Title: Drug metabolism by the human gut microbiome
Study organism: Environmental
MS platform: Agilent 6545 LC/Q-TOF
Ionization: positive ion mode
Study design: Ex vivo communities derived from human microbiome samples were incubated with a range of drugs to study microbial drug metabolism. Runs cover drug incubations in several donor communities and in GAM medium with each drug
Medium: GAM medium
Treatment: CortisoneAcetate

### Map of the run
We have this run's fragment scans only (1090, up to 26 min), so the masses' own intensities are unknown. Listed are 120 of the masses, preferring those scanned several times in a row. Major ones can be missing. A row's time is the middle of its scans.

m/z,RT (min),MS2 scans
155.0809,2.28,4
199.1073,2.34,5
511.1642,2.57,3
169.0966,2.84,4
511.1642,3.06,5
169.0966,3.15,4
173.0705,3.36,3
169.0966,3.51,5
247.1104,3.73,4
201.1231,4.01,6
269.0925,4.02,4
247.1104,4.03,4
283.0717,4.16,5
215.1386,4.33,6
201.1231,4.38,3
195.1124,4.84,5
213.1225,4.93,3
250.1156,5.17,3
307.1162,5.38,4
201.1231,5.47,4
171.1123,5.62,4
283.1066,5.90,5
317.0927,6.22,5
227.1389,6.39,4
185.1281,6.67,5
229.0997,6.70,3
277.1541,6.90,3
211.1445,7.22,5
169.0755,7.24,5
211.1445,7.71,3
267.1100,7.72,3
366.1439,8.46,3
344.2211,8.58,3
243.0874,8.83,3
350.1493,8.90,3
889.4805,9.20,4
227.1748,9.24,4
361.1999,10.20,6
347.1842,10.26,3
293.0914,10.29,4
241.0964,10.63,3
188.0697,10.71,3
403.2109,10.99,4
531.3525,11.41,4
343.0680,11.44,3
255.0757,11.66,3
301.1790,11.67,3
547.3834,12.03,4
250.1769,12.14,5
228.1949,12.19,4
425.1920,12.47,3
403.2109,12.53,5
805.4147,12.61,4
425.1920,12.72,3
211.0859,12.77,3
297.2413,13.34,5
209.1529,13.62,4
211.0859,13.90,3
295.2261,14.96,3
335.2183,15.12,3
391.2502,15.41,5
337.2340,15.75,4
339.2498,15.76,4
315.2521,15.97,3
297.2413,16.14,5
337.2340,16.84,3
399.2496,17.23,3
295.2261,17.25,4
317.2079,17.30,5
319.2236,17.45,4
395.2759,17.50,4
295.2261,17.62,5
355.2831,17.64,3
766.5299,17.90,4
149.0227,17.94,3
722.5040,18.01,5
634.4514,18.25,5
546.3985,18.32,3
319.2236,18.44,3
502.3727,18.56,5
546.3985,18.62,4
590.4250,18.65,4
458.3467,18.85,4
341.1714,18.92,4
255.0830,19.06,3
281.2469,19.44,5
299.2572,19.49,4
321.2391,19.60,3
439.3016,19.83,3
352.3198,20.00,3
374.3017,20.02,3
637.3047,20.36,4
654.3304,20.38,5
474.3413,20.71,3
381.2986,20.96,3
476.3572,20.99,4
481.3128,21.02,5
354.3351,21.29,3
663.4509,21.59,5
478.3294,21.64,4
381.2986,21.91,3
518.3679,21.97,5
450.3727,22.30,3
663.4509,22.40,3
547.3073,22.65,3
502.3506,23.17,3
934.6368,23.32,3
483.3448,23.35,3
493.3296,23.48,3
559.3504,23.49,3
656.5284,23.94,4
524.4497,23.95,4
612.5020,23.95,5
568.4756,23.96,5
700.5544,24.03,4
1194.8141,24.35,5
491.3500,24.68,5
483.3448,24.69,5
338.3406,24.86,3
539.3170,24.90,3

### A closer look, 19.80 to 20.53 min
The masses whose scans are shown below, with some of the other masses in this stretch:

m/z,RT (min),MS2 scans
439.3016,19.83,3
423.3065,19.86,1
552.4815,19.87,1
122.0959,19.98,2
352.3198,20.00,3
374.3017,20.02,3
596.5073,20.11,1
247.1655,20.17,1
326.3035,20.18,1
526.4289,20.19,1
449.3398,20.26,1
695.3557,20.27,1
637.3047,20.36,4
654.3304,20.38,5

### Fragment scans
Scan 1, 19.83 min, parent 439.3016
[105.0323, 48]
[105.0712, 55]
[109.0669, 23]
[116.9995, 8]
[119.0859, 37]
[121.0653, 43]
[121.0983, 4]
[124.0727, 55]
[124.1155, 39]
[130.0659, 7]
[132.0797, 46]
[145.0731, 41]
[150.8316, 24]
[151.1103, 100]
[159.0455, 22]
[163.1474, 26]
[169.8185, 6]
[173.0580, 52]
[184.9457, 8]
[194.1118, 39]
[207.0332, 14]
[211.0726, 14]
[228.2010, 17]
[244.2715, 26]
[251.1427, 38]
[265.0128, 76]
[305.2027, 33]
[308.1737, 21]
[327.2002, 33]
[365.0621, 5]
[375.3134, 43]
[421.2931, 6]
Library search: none. Formula: undetermined. Small ions: 163.1474 C12H19+, 132.0797 C9H10N+, 121.0653 C8H9O+, 119.0859 C9H11+.

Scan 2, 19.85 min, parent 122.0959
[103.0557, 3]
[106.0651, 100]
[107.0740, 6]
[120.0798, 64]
Tentatively N,N-Dimethylaniline, CN(C)c1ccccc1 or a related isomer (C8H11N, [M+H]+).
Candidates for C8H11N [M+H]+, with the chance of each: N,N-Dimethylaniline, CN(C)c1ccccc1 28%; 2,4,6-Trimethylpyridine, Cc1cc(C)nc(C)c1 5%; none of these 67%
Peaks: 106.0651 = C7H8N+ (CH4 lost)

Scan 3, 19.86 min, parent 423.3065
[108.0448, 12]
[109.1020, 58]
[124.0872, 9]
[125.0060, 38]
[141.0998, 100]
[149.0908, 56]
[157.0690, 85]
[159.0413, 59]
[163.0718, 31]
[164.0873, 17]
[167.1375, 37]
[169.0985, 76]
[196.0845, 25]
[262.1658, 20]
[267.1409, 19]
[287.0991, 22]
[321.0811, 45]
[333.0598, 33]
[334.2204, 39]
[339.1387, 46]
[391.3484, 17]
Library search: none. Formula: undetermined. Small ions: 149.0908 C5H13N2O3+, 108.0448 C6H6NO+.

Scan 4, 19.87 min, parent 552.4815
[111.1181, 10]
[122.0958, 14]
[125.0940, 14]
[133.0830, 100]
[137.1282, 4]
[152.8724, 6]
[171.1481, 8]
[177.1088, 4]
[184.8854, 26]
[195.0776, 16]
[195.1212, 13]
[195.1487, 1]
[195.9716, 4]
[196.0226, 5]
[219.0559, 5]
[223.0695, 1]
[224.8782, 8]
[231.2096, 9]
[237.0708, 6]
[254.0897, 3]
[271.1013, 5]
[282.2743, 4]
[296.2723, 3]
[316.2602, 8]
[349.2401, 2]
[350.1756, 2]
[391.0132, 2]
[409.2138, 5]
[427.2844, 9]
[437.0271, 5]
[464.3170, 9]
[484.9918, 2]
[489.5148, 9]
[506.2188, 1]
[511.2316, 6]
C30H66NO7+; most likely C30H62O7 as [M+NH4]+. No structure assigned. Some main peaks are unassigned, so the spectrum may be mixed.

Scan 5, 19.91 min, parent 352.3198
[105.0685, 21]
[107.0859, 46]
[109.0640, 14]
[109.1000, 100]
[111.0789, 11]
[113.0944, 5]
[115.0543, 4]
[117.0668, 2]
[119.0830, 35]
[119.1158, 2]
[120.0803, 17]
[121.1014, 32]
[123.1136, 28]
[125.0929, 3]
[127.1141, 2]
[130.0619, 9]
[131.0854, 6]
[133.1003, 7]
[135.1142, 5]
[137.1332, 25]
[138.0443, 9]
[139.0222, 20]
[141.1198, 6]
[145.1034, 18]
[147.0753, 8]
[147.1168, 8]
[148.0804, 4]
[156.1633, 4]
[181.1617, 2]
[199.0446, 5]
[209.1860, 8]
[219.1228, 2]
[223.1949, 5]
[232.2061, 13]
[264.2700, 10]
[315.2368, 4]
Ion formula probably C22H42NO2+.
Peaks: 147.1168 = C11H15+; 133.1003 = C10H13+; 131.0854 = C10H11+; 121.1014 = C9H13+; 120.0803 = C8H10N+; 115.0543 = C9H7+; 113.0944 = C7H13O+; 111.0789 = C7H11O+; 109.1000 = C8H13+; 109.0640 = C7H9O+; 107.0859 = C8H11+; 105.0685 = C8H9+

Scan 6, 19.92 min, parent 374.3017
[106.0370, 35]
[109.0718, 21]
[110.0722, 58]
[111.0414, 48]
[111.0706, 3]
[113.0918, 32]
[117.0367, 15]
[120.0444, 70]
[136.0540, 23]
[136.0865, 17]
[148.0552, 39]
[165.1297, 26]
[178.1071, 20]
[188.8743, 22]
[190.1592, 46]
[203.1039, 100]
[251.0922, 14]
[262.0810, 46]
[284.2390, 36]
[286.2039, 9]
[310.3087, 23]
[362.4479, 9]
Ion formula probably C22H41NNaO2+. Another ion of the same compound would help confirm this.

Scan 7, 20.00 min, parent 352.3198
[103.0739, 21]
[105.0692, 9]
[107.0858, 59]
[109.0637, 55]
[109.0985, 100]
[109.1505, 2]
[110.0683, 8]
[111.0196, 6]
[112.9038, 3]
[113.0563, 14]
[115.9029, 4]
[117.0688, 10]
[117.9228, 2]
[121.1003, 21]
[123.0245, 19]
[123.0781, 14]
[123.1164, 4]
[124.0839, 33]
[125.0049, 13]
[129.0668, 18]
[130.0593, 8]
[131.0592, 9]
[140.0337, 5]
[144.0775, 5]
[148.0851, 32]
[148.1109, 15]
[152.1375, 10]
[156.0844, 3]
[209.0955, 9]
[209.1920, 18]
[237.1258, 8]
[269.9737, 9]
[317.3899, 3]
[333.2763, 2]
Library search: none. Formula: undetermined. Small ions: 148.1109 C10H14N+, 140.0337 C6H6NO3+, 131.0592 C8H7N2+, 121.1003 C9H13+, 117.0688 C9H9+, 107.0858 C8H11+, 105.0692 C8H9+.

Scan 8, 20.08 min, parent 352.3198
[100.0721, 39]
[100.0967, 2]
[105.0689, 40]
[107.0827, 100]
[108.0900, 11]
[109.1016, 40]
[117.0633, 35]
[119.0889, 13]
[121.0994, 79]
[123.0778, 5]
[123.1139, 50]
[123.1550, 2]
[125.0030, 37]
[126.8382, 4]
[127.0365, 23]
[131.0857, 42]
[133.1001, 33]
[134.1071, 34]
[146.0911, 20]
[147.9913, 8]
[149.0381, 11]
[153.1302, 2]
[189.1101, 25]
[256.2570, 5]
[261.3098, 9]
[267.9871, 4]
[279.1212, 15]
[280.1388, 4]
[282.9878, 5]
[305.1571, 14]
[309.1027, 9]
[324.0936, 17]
Ion formula probably C22H42NO2+. Some main peaks are unassigned, so the spectrum may be mixed.

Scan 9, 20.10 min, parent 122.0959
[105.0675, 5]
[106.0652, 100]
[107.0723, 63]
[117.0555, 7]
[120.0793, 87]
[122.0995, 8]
Tentatively N,N-Dimethylaniline, CN(C)c1ccccc1 or a related isomer (C8H11N, [M+H]+).
Candidates for C8H11N [M+H]+, with the chance of each: N,N-Dimethylaniline, CN(C)c1ccccc1 29%; 2,4,6-Trimethylpyridine, Cc1cc(C)nc(C)c1 5%; none of these 66%
Peaks: 107.0723 = C7H9N+•; 106.0652 = C7H8N+ (CH4 lost)

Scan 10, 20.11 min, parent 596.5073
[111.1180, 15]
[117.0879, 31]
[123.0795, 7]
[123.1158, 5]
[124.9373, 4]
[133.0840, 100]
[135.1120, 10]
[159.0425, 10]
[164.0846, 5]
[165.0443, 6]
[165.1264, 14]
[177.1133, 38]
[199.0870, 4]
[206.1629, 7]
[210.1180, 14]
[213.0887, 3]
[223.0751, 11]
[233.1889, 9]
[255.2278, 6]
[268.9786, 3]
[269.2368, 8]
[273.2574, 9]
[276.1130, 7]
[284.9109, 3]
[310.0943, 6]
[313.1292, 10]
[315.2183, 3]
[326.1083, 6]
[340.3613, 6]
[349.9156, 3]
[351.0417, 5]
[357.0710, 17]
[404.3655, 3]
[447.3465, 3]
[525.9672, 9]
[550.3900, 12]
Ion formula probably C32H70NO8+. Some main peaks are unassigned, so the spectrum may be mixed.

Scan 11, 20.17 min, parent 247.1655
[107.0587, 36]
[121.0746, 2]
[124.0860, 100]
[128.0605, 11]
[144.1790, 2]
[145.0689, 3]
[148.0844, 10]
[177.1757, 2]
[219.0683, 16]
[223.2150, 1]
Ion formula probably C12H19N6+.
Peaks: 124.0860 = C6H10N3+; 107.0587 = C6H7N2+

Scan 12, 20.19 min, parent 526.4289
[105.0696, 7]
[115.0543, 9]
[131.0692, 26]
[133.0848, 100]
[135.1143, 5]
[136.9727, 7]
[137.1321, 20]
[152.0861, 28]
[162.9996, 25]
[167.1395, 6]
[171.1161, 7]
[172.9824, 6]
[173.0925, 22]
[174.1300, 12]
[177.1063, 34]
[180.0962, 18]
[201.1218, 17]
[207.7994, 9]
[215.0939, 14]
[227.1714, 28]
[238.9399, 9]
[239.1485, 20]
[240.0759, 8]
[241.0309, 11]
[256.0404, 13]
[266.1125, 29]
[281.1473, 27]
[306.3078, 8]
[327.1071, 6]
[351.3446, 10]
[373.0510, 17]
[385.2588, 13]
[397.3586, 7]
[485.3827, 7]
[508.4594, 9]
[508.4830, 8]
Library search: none. Formula: undetermined. Small ions: 171.1161 C13H15+, 137.1321 C10H17+, 115.0543 C9H7+, 105.0696 C8H9+.

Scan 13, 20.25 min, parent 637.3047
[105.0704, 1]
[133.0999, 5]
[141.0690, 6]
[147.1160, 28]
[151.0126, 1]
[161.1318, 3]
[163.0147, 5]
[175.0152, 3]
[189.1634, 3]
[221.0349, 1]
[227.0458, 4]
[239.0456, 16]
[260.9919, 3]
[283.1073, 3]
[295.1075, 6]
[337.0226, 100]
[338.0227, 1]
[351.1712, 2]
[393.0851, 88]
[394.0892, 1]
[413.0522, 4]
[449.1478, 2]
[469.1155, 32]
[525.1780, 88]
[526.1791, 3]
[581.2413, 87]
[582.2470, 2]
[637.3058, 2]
Ion formula probably C33H51O8P2+.
Candidates for C33H50O8P2 [M+H]+, with the chance of each: CC(C)(C)c1ccc(OP2(=O)OCC3(CO2)COP(=O)(Oc2ccc(C(C)(C)C)cc2C(C)(C)C)OC3)c(C(C)(C)C)c1 47%; none of these 53%
Peaks: 637.3058 = C33H51O8P2+ (precursor); 581.2413 = C29H43O8P2+ (C4H8 lost); 525.1780 = C25H35O8P2+; 469.1155 = C21H27O8P2+; 393.0851 = C15H23O8P2+; 239.0456 = C11H12O4P+; 227.0458 = C10H12O4P+; 163.0147 = C5H8O4P+; 147.1160 = C11H15+; 141.0690 = C11H9+; 133.0999 = C10H13+

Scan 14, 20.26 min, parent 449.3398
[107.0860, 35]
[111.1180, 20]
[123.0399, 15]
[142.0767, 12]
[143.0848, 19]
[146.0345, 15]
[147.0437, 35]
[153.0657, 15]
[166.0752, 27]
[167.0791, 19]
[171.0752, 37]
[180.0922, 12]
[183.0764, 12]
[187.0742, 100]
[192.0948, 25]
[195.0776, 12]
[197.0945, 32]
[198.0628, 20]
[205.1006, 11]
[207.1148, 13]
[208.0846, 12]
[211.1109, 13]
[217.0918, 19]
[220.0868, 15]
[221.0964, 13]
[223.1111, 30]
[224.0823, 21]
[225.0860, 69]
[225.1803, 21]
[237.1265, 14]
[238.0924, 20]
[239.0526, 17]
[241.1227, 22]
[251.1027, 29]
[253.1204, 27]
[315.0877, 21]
The ion is C31H45O2+. This scan alone may not settle the call.

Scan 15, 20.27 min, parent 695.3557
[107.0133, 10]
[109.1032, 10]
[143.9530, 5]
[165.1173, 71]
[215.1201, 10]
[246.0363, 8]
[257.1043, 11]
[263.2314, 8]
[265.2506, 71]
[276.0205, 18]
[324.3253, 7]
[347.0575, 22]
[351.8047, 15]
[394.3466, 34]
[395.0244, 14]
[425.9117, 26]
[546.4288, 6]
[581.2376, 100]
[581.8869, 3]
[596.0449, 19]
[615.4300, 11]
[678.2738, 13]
Ion formula probably C35H57N2O8P2+. Another ion of the same compound would help confirm this.
Peaks: 581.2376 = C29H43O8P2+; 324.3253 = C21H42NO+; 265.2506 = C18H33O+; 263.2314 = C13H31N2O3+

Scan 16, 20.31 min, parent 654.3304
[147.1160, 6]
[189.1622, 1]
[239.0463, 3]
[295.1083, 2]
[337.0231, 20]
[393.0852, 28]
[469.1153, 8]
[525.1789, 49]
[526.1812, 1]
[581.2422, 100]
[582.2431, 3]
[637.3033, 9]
[M+NH4]+ of C33H50O8P2, probably CC(C)(C)c1ccc(OP2(=O)OCC3(CO2)COP(=O)(Oc2ccc(C(C)(C)C)cc2C(C)(C)C)OC3)c(C(C)(C)C)c1.
Candidates for C33H50O8P2 [M+NH4]+, with the chance of each: CC(C)(C)c1ccc(OP2(=O)OCC3(CO2)COP(=O)(Oc2ccc(C(C)(C)C)cc2C(C)(C)C)OC3)c(C(C)(C)C)c1 72%; none of these 28%
Peaks: 637.3033 = C33H51O8P2+ (NH3 lost); 581.2422 = C29H43O8P2+ (C4H11N lost); 525.1789 = C25H35O8P2+; 469.1153 = C21H27O8P2+; 393.0852 = C15H23O8P2+; 147.1160 = C11H15+

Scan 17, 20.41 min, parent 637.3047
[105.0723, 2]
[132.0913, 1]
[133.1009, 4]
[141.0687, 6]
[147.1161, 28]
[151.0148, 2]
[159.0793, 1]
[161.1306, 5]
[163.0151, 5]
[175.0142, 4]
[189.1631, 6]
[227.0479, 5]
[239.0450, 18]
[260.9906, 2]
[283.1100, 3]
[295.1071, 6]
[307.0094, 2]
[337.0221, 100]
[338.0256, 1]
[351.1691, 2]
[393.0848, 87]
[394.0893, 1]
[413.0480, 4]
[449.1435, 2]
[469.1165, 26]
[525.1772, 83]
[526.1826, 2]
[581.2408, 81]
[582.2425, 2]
Elutes with scan 16, and the two masses fit one molecule, C33H50O8P2, as [M+NH4]+ there and [M+H]+ here. That would make the ion C33H51O8P2+.
Candidates for C33H50O8P2 [M+H]+, with the chance of each: CC(C)(C)c1ccc(OP2(=O)OCC3(CO2)COP(=O)(Oc2ccc(C(C)(C)C)cc2C(C)(C)C)OC3)c(C(C)(C)C)c1 47%; none of these 53%
Peaks: 581.2408 = C29H43O8P2+ (C4H8 lost); 525.1772 = C25H35O8P2+; 469.1165 = C21H27O8P2+; 393.0848 = C15H23O8P2+; 239.0450 = C11H12O4P+; 189.1631 = C14H21+; 163.0151 = C5H8O4P+; 161.1306 = C12H17+; 147.1161 = C11H15+; 141.0687 = C11H9+

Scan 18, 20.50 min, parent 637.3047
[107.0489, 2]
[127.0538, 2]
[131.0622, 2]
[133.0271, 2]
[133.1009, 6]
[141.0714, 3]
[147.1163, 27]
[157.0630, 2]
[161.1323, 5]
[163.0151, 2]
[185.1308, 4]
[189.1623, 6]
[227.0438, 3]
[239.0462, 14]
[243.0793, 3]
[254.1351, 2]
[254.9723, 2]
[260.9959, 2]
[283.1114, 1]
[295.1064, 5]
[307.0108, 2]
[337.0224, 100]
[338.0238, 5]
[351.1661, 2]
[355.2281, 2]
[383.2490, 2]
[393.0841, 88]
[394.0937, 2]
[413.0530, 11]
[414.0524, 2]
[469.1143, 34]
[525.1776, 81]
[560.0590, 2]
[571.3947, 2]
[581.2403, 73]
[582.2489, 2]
Elutes with scan 16, and together they fit one molecule, C33H50O8P2, as [M+NH4]+ there and [M+H]+ here. The ion is then C33H51O8P2+.
Candidates for C33H50O8P2 [M+H]+, with the chance of each: CC(C)(C)c1ccc(OP2(=O)OCC3(CO2)COP(=O)(Oc2ccc(C(C)(C)C)cc2C(C)(C)C)OC3)c(C(C)(C)C)c1 47%; none of these 53%
Peaks: 581.2403 = C29H43O8P2+ (C4H8 lost); 525.1776 = C25H35O8P2+; 469.1143 = C21H27O8P2+; 413.0530 = C17H19O8P2+; 393.0841 = C15H23O8P2+; 189.1623 = C14H21+; 185.1308 = C14H17+; 161.1323 = C12H17+; 147.1163 = C11H15+; 133.1009 = C10H13+

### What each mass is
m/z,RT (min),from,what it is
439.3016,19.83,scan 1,unlabelled
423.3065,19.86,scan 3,unlabelled
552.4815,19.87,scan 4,probably C30H62O7 [M+NH4]+ (the spectrum may be mixed)
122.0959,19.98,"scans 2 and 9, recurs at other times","tentatively N,N-Dimethylaniline or an isomer, C8H11N [M+H]+, usually a lab contaminant (perhaps background, or a peak's tail)"
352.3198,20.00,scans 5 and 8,tentatively C22H42NO2+
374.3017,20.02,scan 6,tentatively C22H41NNaO2+
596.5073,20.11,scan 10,tentatively C32H70NO8+ (the spectrum may be mixed)
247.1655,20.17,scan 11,tentatively C12H19N6+
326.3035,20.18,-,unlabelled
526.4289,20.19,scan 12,unlabelled
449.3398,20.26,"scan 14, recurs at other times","probably C31H45O2+ (perhaps background, or a peak's tail)"
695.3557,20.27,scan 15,tentatively C35H57N2O8P2+
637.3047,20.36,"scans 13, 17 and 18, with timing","probably [M+H]+ of the molecule that gives 654.3304 (C33H50O8P2), usually a lab contaminant"
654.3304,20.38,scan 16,"likely CC(C)(C)c1ccc(OP2(=O)OCC3(CO2)COP(=O)(Oc2ccc(C(C)(C)C)cc2C(C)(C)C)OC3)c(C(C)(C)C)c1, C33H50O8P2 [M+NH4]+, usually a lab contaminant"

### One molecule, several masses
- At 20.38 min, 2 masses probably come from one molecule, likely CC(C)(C)c1ccc(OP2(=O)OCC3(CO2)COP(=O)(Oc2ccc(C(C)(C)C)cc2C(C)(C)C)OC3)c(C(C)(C)C)c1 (C33H50O8P2), usually a lab contaminant: 654.3304 [M+NH4]+ and 637.3047 [M+H]+.